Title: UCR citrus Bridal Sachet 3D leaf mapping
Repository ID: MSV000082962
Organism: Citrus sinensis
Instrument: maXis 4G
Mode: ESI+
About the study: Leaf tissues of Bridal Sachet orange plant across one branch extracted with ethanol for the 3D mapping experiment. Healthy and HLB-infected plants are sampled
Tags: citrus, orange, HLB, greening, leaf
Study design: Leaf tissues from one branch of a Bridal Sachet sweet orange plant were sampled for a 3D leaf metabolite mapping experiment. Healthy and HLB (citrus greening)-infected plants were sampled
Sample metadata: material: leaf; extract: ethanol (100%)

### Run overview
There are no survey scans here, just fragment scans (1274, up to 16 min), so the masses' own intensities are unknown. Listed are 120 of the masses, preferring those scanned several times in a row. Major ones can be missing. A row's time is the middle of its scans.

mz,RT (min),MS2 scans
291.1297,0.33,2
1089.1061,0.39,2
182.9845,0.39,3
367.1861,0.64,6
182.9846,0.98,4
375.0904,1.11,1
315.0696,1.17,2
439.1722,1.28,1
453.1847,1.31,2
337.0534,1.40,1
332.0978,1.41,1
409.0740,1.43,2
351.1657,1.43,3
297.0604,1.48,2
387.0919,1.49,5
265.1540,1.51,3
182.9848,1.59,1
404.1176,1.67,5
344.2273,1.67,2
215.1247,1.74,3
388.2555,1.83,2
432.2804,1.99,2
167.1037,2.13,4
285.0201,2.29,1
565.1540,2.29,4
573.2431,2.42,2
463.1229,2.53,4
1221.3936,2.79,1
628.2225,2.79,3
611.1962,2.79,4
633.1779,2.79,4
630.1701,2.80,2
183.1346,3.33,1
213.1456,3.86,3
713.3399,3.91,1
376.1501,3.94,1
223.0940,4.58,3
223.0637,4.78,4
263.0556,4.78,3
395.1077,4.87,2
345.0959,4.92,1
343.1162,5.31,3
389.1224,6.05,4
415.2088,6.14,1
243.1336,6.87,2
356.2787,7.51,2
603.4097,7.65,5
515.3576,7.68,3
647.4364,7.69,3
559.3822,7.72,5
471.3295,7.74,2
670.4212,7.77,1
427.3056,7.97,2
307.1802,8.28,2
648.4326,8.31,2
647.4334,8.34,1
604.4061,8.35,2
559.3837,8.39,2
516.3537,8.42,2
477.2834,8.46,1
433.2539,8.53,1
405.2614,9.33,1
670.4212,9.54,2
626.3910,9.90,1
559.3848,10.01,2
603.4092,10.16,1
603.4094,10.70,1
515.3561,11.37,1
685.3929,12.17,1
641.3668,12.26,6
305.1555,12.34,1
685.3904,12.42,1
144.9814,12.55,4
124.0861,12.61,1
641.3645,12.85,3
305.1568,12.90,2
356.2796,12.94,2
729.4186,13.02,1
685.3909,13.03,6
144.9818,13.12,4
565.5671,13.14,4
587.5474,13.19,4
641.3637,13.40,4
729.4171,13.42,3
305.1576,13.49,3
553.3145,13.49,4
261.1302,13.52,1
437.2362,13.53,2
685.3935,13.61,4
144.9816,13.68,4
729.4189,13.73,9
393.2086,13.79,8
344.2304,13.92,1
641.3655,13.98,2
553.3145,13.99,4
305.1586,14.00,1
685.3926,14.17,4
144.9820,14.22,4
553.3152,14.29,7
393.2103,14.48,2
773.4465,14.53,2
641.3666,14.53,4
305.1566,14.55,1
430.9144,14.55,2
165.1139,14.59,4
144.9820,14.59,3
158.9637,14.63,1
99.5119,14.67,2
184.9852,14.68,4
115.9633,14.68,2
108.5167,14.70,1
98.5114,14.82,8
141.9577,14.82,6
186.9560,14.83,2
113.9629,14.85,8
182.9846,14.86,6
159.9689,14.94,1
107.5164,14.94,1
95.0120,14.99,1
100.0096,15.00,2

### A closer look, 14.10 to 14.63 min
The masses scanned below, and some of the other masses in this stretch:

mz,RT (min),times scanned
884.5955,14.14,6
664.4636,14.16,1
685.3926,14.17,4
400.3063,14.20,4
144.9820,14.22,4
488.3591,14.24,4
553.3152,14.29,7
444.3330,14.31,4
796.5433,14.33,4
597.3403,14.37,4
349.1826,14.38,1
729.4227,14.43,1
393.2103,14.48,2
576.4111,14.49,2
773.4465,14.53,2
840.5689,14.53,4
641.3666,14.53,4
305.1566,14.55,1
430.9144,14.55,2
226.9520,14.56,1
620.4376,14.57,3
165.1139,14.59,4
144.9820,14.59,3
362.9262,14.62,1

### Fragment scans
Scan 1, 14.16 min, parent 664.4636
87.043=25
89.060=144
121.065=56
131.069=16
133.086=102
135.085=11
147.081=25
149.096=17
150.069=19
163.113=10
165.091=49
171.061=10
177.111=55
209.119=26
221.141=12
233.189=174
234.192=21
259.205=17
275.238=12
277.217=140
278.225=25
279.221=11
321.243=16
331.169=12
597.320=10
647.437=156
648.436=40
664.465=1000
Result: [M+NH4]+ of C34H62O11; best candidate, uncertain: Oxtoxynol-10, CC(C)(C)CC(C)(C)c1ccc(OCCOCCOCCOCCOCCOCCOCCOCCOCCOCCO)cc1. Confidence 0.59. Likely class: Benzene and substituted derivatives.
Peak assignments: 664.465 C34H66NO11+ (precursor); 647.437 C34H63O11+ (loss of NH3); 331.169 C23H23O2+; 321.243 C20H33O3+; 277.217 C18H29O2+; 275.238 C19H31O+; 259.205 C18H27O+; 163.113 C11H15O+; 149.096 C10H13O+; 147.081 C10H11O+; 133.086 C6H13O3+; 131.069 C6H11O3+; 121.065 C8H9O+; 89.060 C4H9O2+; 87.043 C4H7O2+
Candidates for C34H62O11 [M+NH4]+, with the chance of each: 59% Oxtoxynol-10, CC(C)(C)CC(C)(C)c1ccc(OCCOCCOCCOCCOCCOCCOCCOCCOCCOCCO)cc1; 10% CCCCCCCCc1ccc(OCCOCCOCCOCCOCCOCCOCCOCCOCCOCCO)cc1; 4% CCCCCC(C)(C)c1ccc(OCCOCCOCCOCCOCCOCCOCCOCCOCCOCCO)cc1; 27% none of these

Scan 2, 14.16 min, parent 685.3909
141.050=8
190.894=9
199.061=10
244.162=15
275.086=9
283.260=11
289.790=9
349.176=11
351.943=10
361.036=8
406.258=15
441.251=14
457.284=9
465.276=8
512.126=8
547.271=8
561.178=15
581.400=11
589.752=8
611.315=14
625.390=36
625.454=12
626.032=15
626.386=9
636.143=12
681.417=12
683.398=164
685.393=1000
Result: Ion formula C34H62KO11+; adduct and structure open. Another ion of the same compound would help confirm this.

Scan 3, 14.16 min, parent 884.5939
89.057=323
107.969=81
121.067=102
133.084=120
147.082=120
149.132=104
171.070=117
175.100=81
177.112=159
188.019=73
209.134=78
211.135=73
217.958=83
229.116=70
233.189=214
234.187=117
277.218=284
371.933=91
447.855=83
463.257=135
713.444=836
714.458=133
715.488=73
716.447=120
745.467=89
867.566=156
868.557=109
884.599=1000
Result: Mass differences fit NH3 to 867.566. Fragments with one fitting formula: 149.132 C11H17+. No formula scored well. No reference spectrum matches.

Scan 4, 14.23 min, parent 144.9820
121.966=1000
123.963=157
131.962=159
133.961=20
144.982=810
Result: Likely inorganic or metal-containing ion. Confidence 0.80.

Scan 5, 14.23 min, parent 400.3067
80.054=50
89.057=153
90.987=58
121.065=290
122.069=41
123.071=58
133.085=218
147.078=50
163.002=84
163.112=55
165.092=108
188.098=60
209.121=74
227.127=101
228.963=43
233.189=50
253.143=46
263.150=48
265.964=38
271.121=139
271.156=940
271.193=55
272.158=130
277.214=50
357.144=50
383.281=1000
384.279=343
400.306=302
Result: Ion formula C22H42NO5+; adduct and structure open. This scan alone may not settle the call.

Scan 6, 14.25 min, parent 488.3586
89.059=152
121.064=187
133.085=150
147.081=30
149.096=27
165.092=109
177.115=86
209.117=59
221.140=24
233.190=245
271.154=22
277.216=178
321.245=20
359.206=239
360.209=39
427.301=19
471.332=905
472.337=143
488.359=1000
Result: [M+NH4]+ of C26H46O7, probably CC(C)(C)CC(C)(C)c1ccc(OCCOCCOCCOCCOCCOCCO)cc1. Confidence 0.77.
Peak assignments: 488.359 C26H50NO7+ (precursor); 471.332 C26H47O7+ (loss of NH3); 359.206 C18H31O7+ (*c1ccc(OCCOCCOCCOCCOCCOCCO)cc1); 209.117 C12H17O3+; 121.064 C8H9O+
Candidates for C26H46O7 [M+NH4]+, with the chance of each: 77% CC(C)(C)CC(C)(C)c1ccc(OCCOCCOCCOCCOCCOCCO)cc1; 23% none of these

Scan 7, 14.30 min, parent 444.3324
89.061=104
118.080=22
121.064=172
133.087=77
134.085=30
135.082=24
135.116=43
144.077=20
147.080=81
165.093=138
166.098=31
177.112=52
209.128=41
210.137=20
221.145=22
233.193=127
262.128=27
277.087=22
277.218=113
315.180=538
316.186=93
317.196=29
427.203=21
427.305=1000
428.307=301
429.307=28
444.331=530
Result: [M+NH4]+ of C24H42O6, probably CC(C)(C)CC(C)(C)c1ccc(OCCOCCOCCOCCOCCO)cc1. Confidence 0.73.
Peak assignments: 444.331 C24H46NO6+ (precursor); 427.305 C24H43O6+ (loss of NH3); 315.180 C16H27O6+ (*c1ccc(OCCOCCOCCOCCOCCO)cc1); 147.080 C10H11O+; 135.116 C10H15+; 121.064 C8H9O+
Candidates for C24H42O6 [M+NH4]+, with the chance of each: 73% CC(C)(C)CC(C)(C)c1ccc(OCCOCCOCCOCCOCCO)cc1; 5% CCCCCC(C)(C)c1ccc(OCCOCCOCCOCCOCCO)cc1; 22% none of these

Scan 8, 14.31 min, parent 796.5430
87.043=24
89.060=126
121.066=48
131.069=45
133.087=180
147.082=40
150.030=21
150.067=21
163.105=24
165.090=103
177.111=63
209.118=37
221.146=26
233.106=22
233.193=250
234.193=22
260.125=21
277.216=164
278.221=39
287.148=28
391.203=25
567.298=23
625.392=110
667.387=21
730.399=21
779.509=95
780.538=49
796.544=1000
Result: Ion formula C40H78NO14+; adduct and structure open. Confidence 0.96.
Peak assignments: 779.509 C40H75O14+ (loss of NH3); 667.387 C32H59O14+ (loss of C8H19N); 567.298 C26H47O13+; 391.203 C29H27O+; 287.148 C14H23O6+; 277.216 C18H29O2+; 260.125 C15H18NO3+; 133.087 C6H13O3+; 131.069 C6H11O3+; 121.066 C8H9O+; 89.060 C4H9O2+; 87.043 C4H7O2+

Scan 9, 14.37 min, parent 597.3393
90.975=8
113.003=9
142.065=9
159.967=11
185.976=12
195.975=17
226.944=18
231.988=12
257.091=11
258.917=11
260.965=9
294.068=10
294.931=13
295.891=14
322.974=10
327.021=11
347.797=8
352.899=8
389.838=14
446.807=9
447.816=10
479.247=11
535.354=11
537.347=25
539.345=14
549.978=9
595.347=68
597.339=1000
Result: Ion formula C30H54KO9+; adduct and structure open. Another ion of the same compound would help confirm this.

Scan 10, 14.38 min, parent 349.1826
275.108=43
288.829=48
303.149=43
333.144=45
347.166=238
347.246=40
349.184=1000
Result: Ion formula C14H30NaO8+; adduct and structure open. Another ion of the same compound would help confirm this.

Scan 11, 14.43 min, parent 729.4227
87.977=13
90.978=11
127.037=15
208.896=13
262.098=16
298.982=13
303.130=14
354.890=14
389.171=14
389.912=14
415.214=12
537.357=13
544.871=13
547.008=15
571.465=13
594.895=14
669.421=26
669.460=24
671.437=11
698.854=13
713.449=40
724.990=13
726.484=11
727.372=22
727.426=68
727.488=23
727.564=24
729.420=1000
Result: Ion formula probably C39H62NaO11+. This scan alone may not settle the call.

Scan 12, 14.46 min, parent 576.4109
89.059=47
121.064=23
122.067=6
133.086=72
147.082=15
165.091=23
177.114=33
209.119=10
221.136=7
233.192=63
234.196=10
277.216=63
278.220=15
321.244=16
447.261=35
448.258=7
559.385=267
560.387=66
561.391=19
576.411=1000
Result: [M+NH4]+ of C30H54O9, probably Anapoe-X-114, CC(C)(C)CC(C)(C)c1ccc(OCCOCCOCCOCCOCCOCCOCCOCCO)cc1. Confidence 0.75.
Peak assignments: 576.411 C30H58NO9+ (precursor); 559.385 C30H55O9+ (loss of NH3); 447.261 C22H39O9+ (*c1ccc(OCCOCCOCCOCCOCCOCCOCCOCCO)cc1); 277.216 C18H29O2+ (*CCOCCOc1ccc(C(C)(C)CC(C)(C)C)cc1); 133.086 C6H13O3+ (*CCOCCOCCO); 121.064 C8H9O+; 89.059 C4H9O2+ (*CCOCCO)
Candidates for C30H54O9 [M+NH4]+, with the chance of each: 75% Anapoe-X-114, CC(C)(C)CC(C)(C)c1ccc(OCCOCCOCCOCCOCCOCCOCCOCCO)cc1; 4% CCCCCCCCc1ccc(OCCOCCOCCOCCOCCOCCOCCOCCO)cc1; 21% none of these

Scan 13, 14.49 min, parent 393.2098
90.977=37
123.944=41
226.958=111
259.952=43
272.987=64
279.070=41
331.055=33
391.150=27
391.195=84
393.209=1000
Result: Ion formula probably C16H34NaO9+. Another ion of the same compound would help confirm this.

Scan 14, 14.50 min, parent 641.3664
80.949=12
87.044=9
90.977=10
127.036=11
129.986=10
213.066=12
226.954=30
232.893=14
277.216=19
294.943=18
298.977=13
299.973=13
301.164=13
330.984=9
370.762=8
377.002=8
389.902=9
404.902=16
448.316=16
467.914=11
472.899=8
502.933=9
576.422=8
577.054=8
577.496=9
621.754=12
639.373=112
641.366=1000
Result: Ion formula C32H58KO10+; adduct and structure open. Another ion of the same compound would help confirm this.

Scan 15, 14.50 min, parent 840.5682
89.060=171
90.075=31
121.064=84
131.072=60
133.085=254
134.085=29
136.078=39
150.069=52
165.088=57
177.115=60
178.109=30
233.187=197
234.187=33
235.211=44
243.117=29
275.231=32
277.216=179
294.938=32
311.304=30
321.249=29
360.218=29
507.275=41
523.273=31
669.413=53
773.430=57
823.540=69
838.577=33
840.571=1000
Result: Ion formula C42H82NO15+; adduct and structure open. This scan alone may not settle the call. Confidence 0.92.
Peak assignments: 840.571 C42H82NO15+ (precursor); 823.540 C42H79O15+ (loss of NH3); 523.273 C24H43O12+; 507.275 C24H43O11+; 360.218 C21H30NO4+; 277.216 C18H29O2+; 243.117 C19H15+; 133.085 C6H13O3+; 121.064 C8H9O+; 89.060 C4H9O2+

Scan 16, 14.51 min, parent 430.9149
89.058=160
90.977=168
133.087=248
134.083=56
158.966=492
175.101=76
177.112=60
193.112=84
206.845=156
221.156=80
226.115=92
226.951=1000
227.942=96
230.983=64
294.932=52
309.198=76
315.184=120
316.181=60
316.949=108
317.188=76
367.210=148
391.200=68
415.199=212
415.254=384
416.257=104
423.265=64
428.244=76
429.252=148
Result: Likely salt cluster ion. This scan alone may not settle the call. Confidence 0.78.

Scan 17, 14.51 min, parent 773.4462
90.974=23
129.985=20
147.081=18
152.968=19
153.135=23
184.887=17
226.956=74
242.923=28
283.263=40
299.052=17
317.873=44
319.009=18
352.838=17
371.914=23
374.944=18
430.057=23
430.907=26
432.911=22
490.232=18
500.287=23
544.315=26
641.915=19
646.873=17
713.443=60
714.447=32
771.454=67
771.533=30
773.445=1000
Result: Ion formula probably C41H66NaO12+. This scan alone may not settle the call.

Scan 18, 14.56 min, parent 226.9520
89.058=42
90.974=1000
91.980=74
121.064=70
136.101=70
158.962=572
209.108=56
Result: Likely salt cluster ion. Confidence 0.80.

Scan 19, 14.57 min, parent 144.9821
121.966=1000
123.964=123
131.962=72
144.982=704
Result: Likely inorganic or metal-containing ion. Confidence 0.80.

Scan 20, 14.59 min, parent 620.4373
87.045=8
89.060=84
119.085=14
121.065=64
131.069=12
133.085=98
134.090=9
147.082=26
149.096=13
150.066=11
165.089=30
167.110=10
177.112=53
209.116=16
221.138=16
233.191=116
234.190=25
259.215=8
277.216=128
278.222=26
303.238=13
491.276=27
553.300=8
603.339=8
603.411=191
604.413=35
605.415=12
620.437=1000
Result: [M+NH4]+ of C32H58O10; best candidate, uncertain: Igepal CA, CC(C)(C)CC(C)(C)c1ccc(OCCOCCOCCOCCOCCOCCOCCOCCOCCO)cc1. Confidence 0.58. Likely class: Benzene and substituted derivatives.
Peak assignments: 620.437 C32H62NO10+ (precursor); 603.411 C32H59O10+ (loss of NH3); 277.216 C18H29O2+; 221.138 C10H21O5+; 209.116 C12H17O3+; 149.096 C10H13O+; 133.085 C6H13O3+; 131.069 C6H11O3+; 121.065 C8H9O+; 119.085 C9H11+; 89.060 C4H9O2+; 87.045 C4H7O2+
Candidates for C32H58O10 [M+NH4]+, with the chance of each: 58% Igepal CA, CC(C)(C)CC(C)(C)c1ccc(OCCOCCOCCOCCOCCOCCOCCOCCOCCO)cc1; 13% CCCCCCCCc1ccc(OCCOCCOCCOCCOCCOCCOCCOCCOCCO)cc1; 29% none of these

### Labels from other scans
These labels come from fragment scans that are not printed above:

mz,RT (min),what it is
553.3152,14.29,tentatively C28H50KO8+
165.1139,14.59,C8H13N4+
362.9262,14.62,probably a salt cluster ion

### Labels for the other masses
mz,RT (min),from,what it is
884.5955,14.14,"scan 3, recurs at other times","unassigned (perhaps background, or a peak's tail)"
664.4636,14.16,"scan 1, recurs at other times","tentatively Oxtoxynol-10, C34H62O11 [M+NH4]+, usually a lab contaminant (perhaps background, or a peak's tail)"
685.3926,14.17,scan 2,probably C34H62KO11+
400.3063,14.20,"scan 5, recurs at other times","probably C22H42NO5+ (perhaps background, or a peak's tail)"
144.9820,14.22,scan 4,probably an inorganic or metal-containing ion
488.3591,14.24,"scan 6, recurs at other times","likely CC(C)(C)CC(C)(C)c1ccc(OCCOCCOCCOCCOCCOCCO)cc1, C26H46O7 [M+NH4]+, usually a lab contaminant (perhaps background, or a peak's tail)"
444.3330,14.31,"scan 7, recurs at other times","likely CC(C)(C)CC(C)(C)c1ccc(OCCOCCOCCOCCOCCO)cc1, C24H42O6 [M+NH4]+, usually a lab contaminant (perhaps background, or a peak's tail)"
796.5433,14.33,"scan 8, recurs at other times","C40H78NO14+ (perhaps background, or a peak's tail)"
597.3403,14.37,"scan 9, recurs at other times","probably C30H54KO9+ (perhaps background, or a peak's tail)"
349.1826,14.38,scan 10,probably C14H30NaO8+
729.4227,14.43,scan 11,tentatively C39H62NaO11+
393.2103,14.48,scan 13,tentatively C16H34NaO9+
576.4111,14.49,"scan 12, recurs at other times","likely Anapoe-X-114, C30H54O9 [M+NH4]+, usually a lab contaminant (perhaps background, or a peak's tail)"
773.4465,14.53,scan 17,tentatively C41H66NaO12+
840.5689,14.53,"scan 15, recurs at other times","probably C42H82NO15+ (perhaps background, or a peak's tail)"
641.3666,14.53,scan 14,probably C32H58KO10+
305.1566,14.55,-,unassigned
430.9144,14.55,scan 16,probably a salt cluster ion
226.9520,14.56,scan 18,probably a salt cluster ion
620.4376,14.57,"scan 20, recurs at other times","tentatively Igepal CA, C32H58O10 [M+NH4]+, usually a lab contaminant (perhaps background, or a peak's tail)"
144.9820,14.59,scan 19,probably an inorganic or metal-containing ion